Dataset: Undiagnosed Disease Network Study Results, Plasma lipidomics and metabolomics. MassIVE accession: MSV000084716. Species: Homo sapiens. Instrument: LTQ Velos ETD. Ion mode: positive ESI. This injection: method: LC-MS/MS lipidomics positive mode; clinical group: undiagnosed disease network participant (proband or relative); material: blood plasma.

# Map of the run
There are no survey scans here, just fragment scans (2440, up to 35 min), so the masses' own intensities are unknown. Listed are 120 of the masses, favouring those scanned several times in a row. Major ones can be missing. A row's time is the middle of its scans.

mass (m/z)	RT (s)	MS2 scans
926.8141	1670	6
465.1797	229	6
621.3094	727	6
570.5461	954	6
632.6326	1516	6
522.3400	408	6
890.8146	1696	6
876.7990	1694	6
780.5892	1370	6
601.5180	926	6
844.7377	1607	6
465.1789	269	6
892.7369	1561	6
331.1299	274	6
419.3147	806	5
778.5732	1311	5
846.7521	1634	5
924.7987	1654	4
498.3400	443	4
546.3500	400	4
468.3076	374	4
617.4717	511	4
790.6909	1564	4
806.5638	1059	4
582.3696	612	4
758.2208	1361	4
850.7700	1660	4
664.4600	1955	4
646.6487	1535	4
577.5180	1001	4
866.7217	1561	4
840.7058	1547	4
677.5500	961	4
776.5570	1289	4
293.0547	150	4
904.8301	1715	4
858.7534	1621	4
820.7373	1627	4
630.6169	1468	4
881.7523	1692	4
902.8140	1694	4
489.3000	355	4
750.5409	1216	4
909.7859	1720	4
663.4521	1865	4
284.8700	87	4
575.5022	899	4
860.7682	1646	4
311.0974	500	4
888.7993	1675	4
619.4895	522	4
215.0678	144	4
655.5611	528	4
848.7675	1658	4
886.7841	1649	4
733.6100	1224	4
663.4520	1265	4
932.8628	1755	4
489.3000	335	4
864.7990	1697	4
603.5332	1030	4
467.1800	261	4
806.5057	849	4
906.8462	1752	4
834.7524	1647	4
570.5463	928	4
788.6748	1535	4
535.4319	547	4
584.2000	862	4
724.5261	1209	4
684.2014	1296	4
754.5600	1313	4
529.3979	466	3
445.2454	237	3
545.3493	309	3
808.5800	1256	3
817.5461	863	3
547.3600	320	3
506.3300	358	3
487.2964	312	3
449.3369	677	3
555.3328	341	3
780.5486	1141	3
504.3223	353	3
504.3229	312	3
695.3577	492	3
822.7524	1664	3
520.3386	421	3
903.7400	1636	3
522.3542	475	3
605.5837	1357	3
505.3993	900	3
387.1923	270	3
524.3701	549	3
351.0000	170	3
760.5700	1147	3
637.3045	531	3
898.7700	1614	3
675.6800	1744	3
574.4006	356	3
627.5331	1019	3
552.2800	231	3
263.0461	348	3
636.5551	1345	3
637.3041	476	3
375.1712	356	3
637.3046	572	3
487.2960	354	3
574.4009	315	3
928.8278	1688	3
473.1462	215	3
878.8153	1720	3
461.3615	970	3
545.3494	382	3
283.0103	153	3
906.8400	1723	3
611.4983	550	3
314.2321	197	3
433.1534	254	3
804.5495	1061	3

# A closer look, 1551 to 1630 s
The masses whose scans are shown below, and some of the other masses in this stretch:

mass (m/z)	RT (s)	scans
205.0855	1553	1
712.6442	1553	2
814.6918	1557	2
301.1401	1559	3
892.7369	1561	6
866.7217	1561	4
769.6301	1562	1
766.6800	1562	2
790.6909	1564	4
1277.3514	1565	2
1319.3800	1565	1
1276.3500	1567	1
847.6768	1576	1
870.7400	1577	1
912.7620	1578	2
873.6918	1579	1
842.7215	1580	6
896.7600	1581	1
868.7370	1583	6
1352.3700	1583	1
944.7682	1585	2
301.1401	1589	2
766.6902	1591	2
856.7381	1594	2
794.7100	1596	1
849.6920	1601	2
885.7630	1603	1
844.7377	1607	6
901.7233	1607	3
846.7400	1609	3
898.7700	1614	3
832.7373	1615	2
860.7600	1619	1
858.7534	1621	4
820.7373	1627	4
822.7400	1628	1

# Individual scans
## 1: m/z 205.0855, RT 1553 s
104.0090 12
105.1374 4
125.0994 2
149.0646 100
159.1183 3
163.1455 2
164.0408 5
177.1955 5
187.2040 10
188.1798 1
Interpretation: Ion formula probably C12H13O3+. This scan alone may not settle the call. Much of the strong signal is not assigned to this ion.

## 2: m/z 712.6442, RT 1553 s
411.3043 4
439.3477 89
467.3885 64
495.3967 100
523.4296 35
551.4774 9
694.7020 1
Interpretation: Ion formula probably C43H86NO6+. This scan alone may not settle the call. Much of the strong signal is not assigned to this ion.

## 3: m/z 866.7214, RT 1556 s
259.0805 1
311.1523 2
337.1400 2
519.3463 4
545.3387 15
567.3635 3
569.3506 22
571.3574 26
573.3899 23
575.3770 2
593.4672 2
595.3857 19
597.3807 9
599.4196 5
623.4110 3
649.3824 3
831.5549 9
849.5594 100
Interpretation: Ion formula probably C55H96NO6+. Much of the strong signal is not assigned to this ion.

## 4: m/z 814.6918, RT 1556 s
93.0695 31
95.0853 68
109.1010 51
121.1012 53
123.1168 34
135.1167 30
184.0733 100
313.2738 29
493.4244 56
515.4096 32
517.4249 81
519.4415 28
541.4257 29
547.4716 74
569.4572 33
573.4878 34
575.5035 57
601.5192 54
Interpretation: [M+NH4]+ of TG 48:5, C51H88O6 (rule-based lipid annotation). Sum composition; the individual chains are not resolved.
Peak formulas, by exact mass:
  m/z 601.5192 C39H69O4+
  m/z 575.5035 C37H67O4+
  m/z 573.4878 C37H65O4+
  m/z 569.4572 C37H61O4+
  m/z 547.4716 C35H63O4+
  m/z 541.4257 C35H57O4+
  m/z 519.4415 C33H59O4+
  m/z 517.4249 C33H57O4+
  m/z 515.4096 C33H55O4+
  m/z 493.4244 C31H57O4+
  m/z 313.2738 C19H37O3+
  m/z 135.1167 C10H15+
  m/z 123.1168 C9H15+
  m/z 121.1012 C9H13+
  m/z 109.1010 C8H13+
  m/z 95.0853 C7H11+
  m/z 93.0695 C7H9+

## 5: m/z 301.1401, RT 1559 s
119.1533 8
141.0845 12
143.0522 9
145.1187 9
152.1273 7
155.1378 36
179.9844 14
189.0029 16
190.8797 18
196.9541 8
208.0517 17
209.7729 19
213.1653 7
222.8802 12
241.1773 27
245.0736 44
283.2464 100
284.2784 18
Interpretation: Ion formula probably C16H22NaO4+. This scan alone may not settle the call.

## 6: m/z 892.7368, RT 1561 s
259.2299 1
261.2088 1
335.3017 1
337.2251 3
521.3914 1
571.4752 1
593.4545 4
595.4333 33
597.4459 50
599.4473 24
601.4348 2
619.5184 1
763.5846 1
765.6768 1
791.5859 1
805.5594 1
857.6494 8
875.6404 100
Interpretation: Ion formula probably C57H98NO6+. Much of the strong signal is not assigned to this ion.

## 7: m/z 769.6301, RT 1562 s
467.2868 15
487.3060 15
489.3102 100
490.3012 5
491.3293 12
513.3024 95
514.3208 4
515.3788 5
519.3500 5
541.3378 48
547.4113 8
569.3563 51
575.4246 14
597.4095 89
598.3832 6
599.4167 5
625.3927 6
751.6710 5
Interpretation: Ion formula probably C47H86NaO6+. This scan alone may not settle the call. Much of the strong signal is not assigned to this ion.

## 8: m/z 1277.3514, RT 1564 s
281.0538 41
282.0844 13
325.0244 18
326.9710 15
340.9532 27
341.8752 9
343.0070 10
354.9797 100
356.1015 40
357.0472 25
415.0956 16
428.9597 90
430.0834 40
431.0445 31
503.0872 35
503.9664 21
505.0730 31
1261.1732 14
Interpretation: Reads as siloxane background ion. This scan alone may not settle the call.

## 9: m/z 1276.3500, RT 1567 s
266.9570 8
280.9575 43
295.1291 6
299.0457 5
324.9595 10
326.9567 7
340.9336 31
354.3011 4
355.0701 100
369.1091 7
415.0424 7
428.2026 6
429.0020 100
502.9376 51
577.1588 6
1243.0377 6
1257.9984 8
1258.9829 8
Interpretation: Reads as siloxane background ion. This scan alone may not settle the call.

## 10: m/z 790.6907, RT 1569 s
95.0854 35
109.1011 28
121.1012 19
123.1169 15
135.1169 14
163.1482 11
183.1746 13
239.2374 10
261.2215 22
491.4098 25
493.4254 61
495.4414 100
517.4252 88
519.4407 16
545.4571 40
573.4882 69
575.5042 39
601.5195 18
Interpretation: triacylglycerol; TG 46:3; C49H88O6; [M+NH4]+. Sum composition; the individual chains are not resolved.
Peak formulas, by exact mass:
  m/z 601.5195 C39H69O4+
  m/z 575.5042 C37H67O4+
  m/z 573.4882 C37H65O4+
  m/z 545.4571 C35H61O4+
  m/z 519.4407 C33H59O4+
  m/z 517.4252 C33H57O4+
  m/z 495.4414 C31H59O4+
  m/z 493.4254 C31H57O4+
  m/z 491.4098 C31H55O4+
  m/z 261.2215 C18H29O+
  m/z 239.2374 C16H31O+
  m/z 183.1746 C12H23O+
  m/z 163.1482 C12H19+
  m/z 135.1169 C10H15+
  m/z 123.1169 C9H15+
  m/z 121.1012 C9H13+
  m/z 109.1011 C8H13+
  m/z 95.0854 C7H11+

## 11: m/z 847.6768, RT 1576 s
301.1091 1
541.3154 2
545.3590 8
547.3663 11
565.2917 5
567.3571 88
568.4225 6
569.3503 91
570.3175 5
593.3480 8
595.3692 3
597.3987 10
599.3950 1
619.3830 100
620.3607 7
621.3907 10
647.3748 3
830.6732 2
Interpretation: The ion is C53H92NaO6+. This scan alone may not settle the call. Much of the strong signal is not assigned to this ion.

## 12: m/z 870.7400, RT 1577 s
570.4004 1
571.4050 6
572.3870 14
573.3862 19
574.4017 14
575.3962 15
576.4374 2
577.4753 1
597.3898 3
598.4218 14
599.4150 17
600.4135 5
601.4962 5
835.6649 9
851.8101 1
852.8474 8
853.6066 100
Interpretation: Ion formula probably C55H98NO6+. What was isolated is the M+2 isotope of that ion.

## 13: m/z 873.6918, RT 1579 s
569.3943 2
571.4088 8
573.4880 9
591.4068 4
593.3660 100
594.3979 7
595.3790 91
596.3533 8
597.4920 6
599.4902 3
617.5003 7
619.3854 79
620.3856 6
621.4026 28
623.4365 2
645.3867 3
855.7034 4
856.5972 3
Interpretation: Ion formula probably C55H94NaO6+. This scan alone may not settle the call. Much of the strong signal is not assigned to this ion.

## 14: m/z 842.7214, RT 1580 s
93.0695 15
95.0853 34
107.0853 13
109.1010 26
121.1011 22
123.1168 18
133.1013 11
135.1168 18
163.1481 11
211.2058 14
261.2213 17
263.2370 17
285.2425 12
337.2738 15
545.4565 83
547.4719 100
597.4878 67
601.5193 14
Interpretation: Level 3: TG 50:5 | C53H92O6 | [M+NH4]+. Only the total of carbons and double bonds is known.
Peak formulas, by exact mass:
  m/z 601.5193 C39H69O4+
  m/z 597.4878 C39H65O4+
  m/z 547.4719 C35H63O4+
  m/z 545.4565 C35H61O4+
  m/z 337.2738 C21H37O3+
  m/z 285.2425 C17H33O3+
  m/z 263.2370 C18H31O+
  m/z 261.2213 C18H29O+
  m/z 211.2058 C14H27O+
  m/z 163.1481 C12H19+
  m/z 135.1168 C10H15+
  m/z 133.1013 C10H13+
  m/z 123.1168 C9H15+
  m/z 121.1011 C9H13+
  m/z 109.1010 C8H13+
  m/z 107.0853 C8H11+
  m/z 95.0853 C7H11+
  m/z 93.0695 C7H9+

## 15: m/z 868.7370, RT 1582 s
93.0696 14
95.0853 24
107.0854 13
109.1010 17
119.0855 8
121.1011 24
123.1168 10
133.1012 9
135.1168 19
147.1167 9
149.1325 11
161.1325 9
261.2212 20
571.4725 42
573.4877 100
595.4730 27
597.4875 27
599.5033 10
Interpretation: [M+NH4]+ of TG 52:6, C55H94O6 (rule-based lipid annotation). Sum composition; the individual chains are not resolved.
Peak formulas, by exact mass:
  m/z 599.5033 C39H67O4+
  m/z 597.4875 C39H65O4+
  m/z 595.4730 C39H63O4+
  m/z 573.4877 C37H65O4+
  m/z 571.4725 C37H63O4+
  m/z 261.2212 C18H29O+
  m/z 161.1325 C12H17+
  m/z 149.1325 C11H17+
  m/z 147.1167 C11H15+
  m/z 135.1168 C10H15+
  m/z 133.1012 C10H13+
  m/z 123.1168 C9H15+
  m/z 121.1011 C9H13+
  m/z 119.0855 C9H11+
  m/z 109.1010 C8H13+
  m/z 107.0854 C8H11+
  m/z 95.0853 C7H11+
  m/z 93.0696 C7H9+

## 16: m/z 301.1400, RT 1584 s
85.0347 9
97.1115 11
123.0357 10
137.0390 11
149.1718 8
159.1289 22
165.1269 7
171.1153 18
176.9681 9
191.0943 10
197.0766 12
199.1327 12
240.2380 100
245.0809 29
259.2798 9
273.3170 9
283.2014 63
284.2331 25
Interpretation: Ion formula probably C16H22NaO4+.

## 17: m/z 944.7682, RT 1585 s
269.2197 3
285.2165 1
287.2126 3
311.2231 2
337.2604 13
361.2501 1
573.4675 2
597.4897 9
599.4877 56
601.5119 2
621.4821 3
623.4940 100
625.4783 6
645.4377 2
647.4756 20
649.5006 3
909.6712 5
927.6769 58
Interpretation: Ion formula probably C61H102NO6+.

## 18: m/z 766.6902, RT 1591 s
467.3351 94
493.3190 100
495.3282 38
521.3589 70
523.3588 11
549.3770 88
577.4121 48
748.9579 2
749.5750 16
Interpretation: Ion formula probably C47H92NO6+. Much of the strong signal is not assigned to this ion.

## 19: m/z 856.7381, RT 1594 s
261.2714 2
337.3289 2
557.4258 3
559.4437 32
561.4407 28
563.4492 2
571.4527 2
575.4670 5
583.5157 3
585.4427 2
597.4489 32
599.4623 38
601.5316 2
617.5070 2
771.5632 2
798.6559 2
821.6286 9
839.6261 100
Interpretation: The ion is C54H98NO6+. This scan alone may not settle the call. Much of the strong signal is not assigned to this ion.

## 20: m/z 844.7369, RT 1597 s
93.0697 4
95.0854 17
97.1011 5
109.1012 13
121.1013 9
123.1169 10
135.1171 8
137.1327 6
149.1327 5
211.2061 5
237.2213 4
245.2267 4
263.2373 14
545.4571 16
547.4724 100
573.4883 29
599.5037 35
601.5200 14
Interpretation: triacylglycerol; TG 50:4; C53H94O6; [M+NH4]+.
Peak formulas, by exact mass:
  m/z 601.5200 C39H69O4+
  m/z 599.5037 C39H67O4+
  m/z 573.4883 C37H65O4+
  m/z 547.4724 C35H63O4+
  m/z 545.4571 C35H61O4+
  m/z 263.2373 C18H31O+
  m/z 245.2267 C18H29+
  m/z 237.2213 C16H29O+
  m/z 211.2061 C14H27O+
  m/z 149.1327 C11H17+
  m/z 137.1327 C10H17+
  m/z 135.1171 C10H15+
  m/z 123.1169 C9H15+
  m/z 121.1013 C9H13+
  m/z 109.1012 C8H13+
  m/z 97.1011 C7H13+
  m/z 95.0854 C7H11+
  m/z 93.0697 C7H9+

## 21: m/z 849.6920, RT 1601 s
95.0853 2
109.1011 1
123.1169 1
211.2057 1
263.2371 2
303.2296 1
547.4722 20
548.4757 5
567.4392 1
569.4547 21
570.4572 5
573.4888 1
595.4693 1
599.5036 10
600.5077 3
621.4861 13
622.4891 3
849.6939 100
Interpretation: Ion formula probably C53H94NaO6+.
Peak formulas, by exact mass:
  m/z 849.6939 precursor
  m/z 621.4861 C39H66NaO4+
  m/z 599.5036 C39H67O4+
  m/z 573.4888 C37H65O4+
  m/z 547.4722 C35H63O4+
  m/z 303.2296 C18H32NaO2+
  m/z 263.2371 C18H31O+
  m/z 211.2057 C14H27O+
  m/z 123.1169 C9H15+
  m/z 109.1011 C8H13+
  m/z 95.0853 C7H11+

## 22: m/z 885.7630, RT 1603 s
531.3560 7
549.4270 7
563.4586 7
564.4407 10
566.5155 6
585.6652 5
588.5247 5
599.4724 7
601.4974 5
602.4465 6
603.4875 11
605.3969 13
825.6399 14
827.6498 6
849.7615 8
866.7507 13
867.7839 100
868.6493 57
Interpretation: Ion formula probably C55H101N2O6+. Another ion of the same compound would help confirm this.

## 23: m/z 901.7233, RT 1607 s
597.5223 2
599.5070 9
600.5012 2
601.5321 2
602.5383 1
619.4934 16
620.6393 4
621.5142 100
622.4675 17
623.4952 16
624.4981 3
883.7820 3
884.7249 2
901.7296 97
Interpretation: The ion is C57H98NaO6+. This scan alone may not settle the call.

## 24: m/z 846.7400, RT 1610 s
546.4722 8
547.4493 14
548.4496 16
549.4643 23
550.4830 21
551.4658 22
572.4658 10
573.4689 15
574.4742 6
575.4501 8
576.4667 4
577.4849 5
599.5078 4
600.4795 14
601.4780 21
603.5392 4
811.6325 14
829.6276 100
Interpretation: Ion formula probably C53H98NO6+. What was isolated is the M+2 isotope of that ion.

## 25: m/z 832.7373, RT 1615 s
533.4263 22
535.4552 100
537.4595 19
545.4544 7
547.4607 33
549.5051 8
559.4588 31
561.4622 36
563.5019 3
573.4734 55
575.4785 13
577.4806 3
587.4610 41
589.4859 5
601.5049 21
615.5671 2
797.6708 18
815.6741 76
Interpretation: The ion is C52H98NO6+. This scan alone may not settle the call.

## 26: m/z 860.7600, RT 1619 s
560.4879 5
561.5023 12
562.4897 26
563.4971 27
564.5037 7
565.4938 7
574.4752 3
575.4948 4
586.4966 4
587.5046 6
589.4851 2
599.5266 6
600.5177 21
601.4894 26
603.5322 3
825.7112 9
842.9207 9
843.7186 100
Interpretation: Ion formula probably C54H100NO6+. What was isolated is the M+2 isotope of that ion.

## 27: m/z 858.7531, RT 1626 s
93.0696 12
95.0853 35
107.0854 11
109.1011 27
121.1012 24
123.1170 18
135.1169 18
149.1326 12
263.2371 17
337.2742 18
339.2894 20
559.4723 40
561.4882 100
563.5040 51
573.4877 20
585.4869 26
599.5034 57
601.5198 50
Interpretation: Level 3: TG 51:4 | C54H96O6 | [M+NH4]+. Only the total of carbons and double bonds is known.
Peak formulas, by exact mass:
  m/z 601.5198 C39H69O4+
  m/z 599.5034 C39H67O4+
  m/z 585.4869 C38H65O4+
  m/z 573.4877 C37H65O4+
  m/z 563.5040 C36H67O4+
  m/z 561.4882 C36H65O4+
  m/z 559.4723 C36H63O4+
  m/z 339.2894 C21H39O3+
  m/z 337.2742 C21H37O3+
  m/z 263.2371 C18H31O+
  m/z 149.1326 C11H17+
  m/z 135.1169 C10H15+
  m/z 123.1170 C9H15+
  m/z 121.1012 C9H13+
  m/z 109.1011 C8H13+
  m/z 107.0854 C8H11+
  m/z 95.0853 C7H11+
  m/z 93.0696 C7H9+

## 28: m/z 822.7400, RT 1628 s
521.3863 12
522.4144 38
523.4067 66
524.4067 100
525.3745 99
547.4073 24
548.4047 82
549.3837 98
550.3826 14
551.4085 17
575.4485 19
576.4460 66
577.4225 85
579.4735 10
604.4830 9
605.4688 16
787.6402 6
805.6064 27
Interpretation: Ion formula probably C51H98NO6+. What was isolated is the M+2 isotope of that ion.

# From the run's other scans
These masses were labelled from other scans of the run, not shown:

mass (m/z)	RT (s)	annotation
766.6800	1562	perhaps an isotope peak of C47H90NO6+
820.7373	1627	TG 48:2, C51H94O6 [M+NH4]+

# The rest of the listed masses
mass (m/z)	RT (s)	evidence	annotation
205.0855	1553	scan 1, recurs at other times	tentatively C12H13O3+ (the spectrum may be mixed) (perhaps background, or a peak's tail)
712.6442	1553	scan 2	tentatively C43H86NO6+ (the spectrum may be mixed)
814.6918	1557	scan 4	TG 48:5, C51H88O6 [M+NH4]+
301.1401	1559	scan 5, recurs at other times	tentatively C16H22NaO4+ (perhaps background, or a peak's tail)
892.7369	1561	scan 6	tentatively C57H98NO6+ (the spectrum may be mixed)
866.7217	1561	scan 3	tentatively C55H96NO6+ (the spectrum may be mixed)
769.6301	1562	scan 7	tentatively C47H86NaO6+ (the spectrum may be mixed)
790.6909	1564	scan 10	TG 46:3, C49H88O6 [M+NH4]+
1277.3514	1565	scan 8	probably a siloxane background ion
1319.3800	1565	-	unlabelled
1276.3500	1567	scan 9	probably a siloxane background ion
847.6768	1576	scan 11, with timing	probably [M+Na]+ of the molecule that gives 842.7215 (TG 50:5)
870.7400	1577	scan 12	perhaps an isotope peak of C55H98NO6+
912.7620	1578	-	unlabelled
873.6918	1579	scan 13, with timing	probably [M+Na]+ of the molecule that gives 868.7370 (TG 52:6)
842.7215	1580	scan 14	TG 50:5, C53H92O6 [M+NH4]+
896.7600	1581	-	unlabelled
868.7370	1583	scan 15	TG 52:6, C55H94O6 [M+NH4]+
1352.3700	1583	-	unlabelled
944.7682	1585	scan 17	tentatively C61H102NO6+
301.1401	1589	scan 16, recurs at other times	tentatively C16H22NaO4+ (perhaps background, or a peak's tail)
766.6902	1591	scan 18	tentatively C47H92NO6+ (the spectrum may be mixed)
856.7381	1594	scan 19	probably C54H98NO6+ (the spectrum may be mixed)
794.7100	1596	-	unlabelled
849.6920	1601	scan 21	tentatively C53H94NaO6+
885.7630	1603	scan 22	tentatively C55H101N2O6+
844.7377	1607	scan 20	TG 50:4, C53H94O6 [M+NH4]+
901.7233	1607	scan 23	probably C57H98NaO6+
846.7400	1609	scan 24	perhaps an isotope peak of C53H98NO6+
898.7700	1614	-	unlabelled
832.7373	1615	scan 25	probably C52H98NO6+
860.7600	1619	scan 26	perhaps an isotope peak of C54H100NO6+
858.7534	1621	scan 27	TG 51:4, C54H96O6 [M+NH4]+
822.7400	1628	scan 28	perhaps an isotope peak of C51H98NO6+

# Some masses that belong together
- At 1580 s, 2 masses probably come from one molecule, TG 50:5 (C53H92O6): 842.7215 [M+NH4]+ and 847.6768 [M+Na]+.
- At 1583 s, 2 masses probably come from one molecule, TG 52:6 (C55H94O6): 868.7370 [M+NH4]+ and 873.6918 [M+Na]+.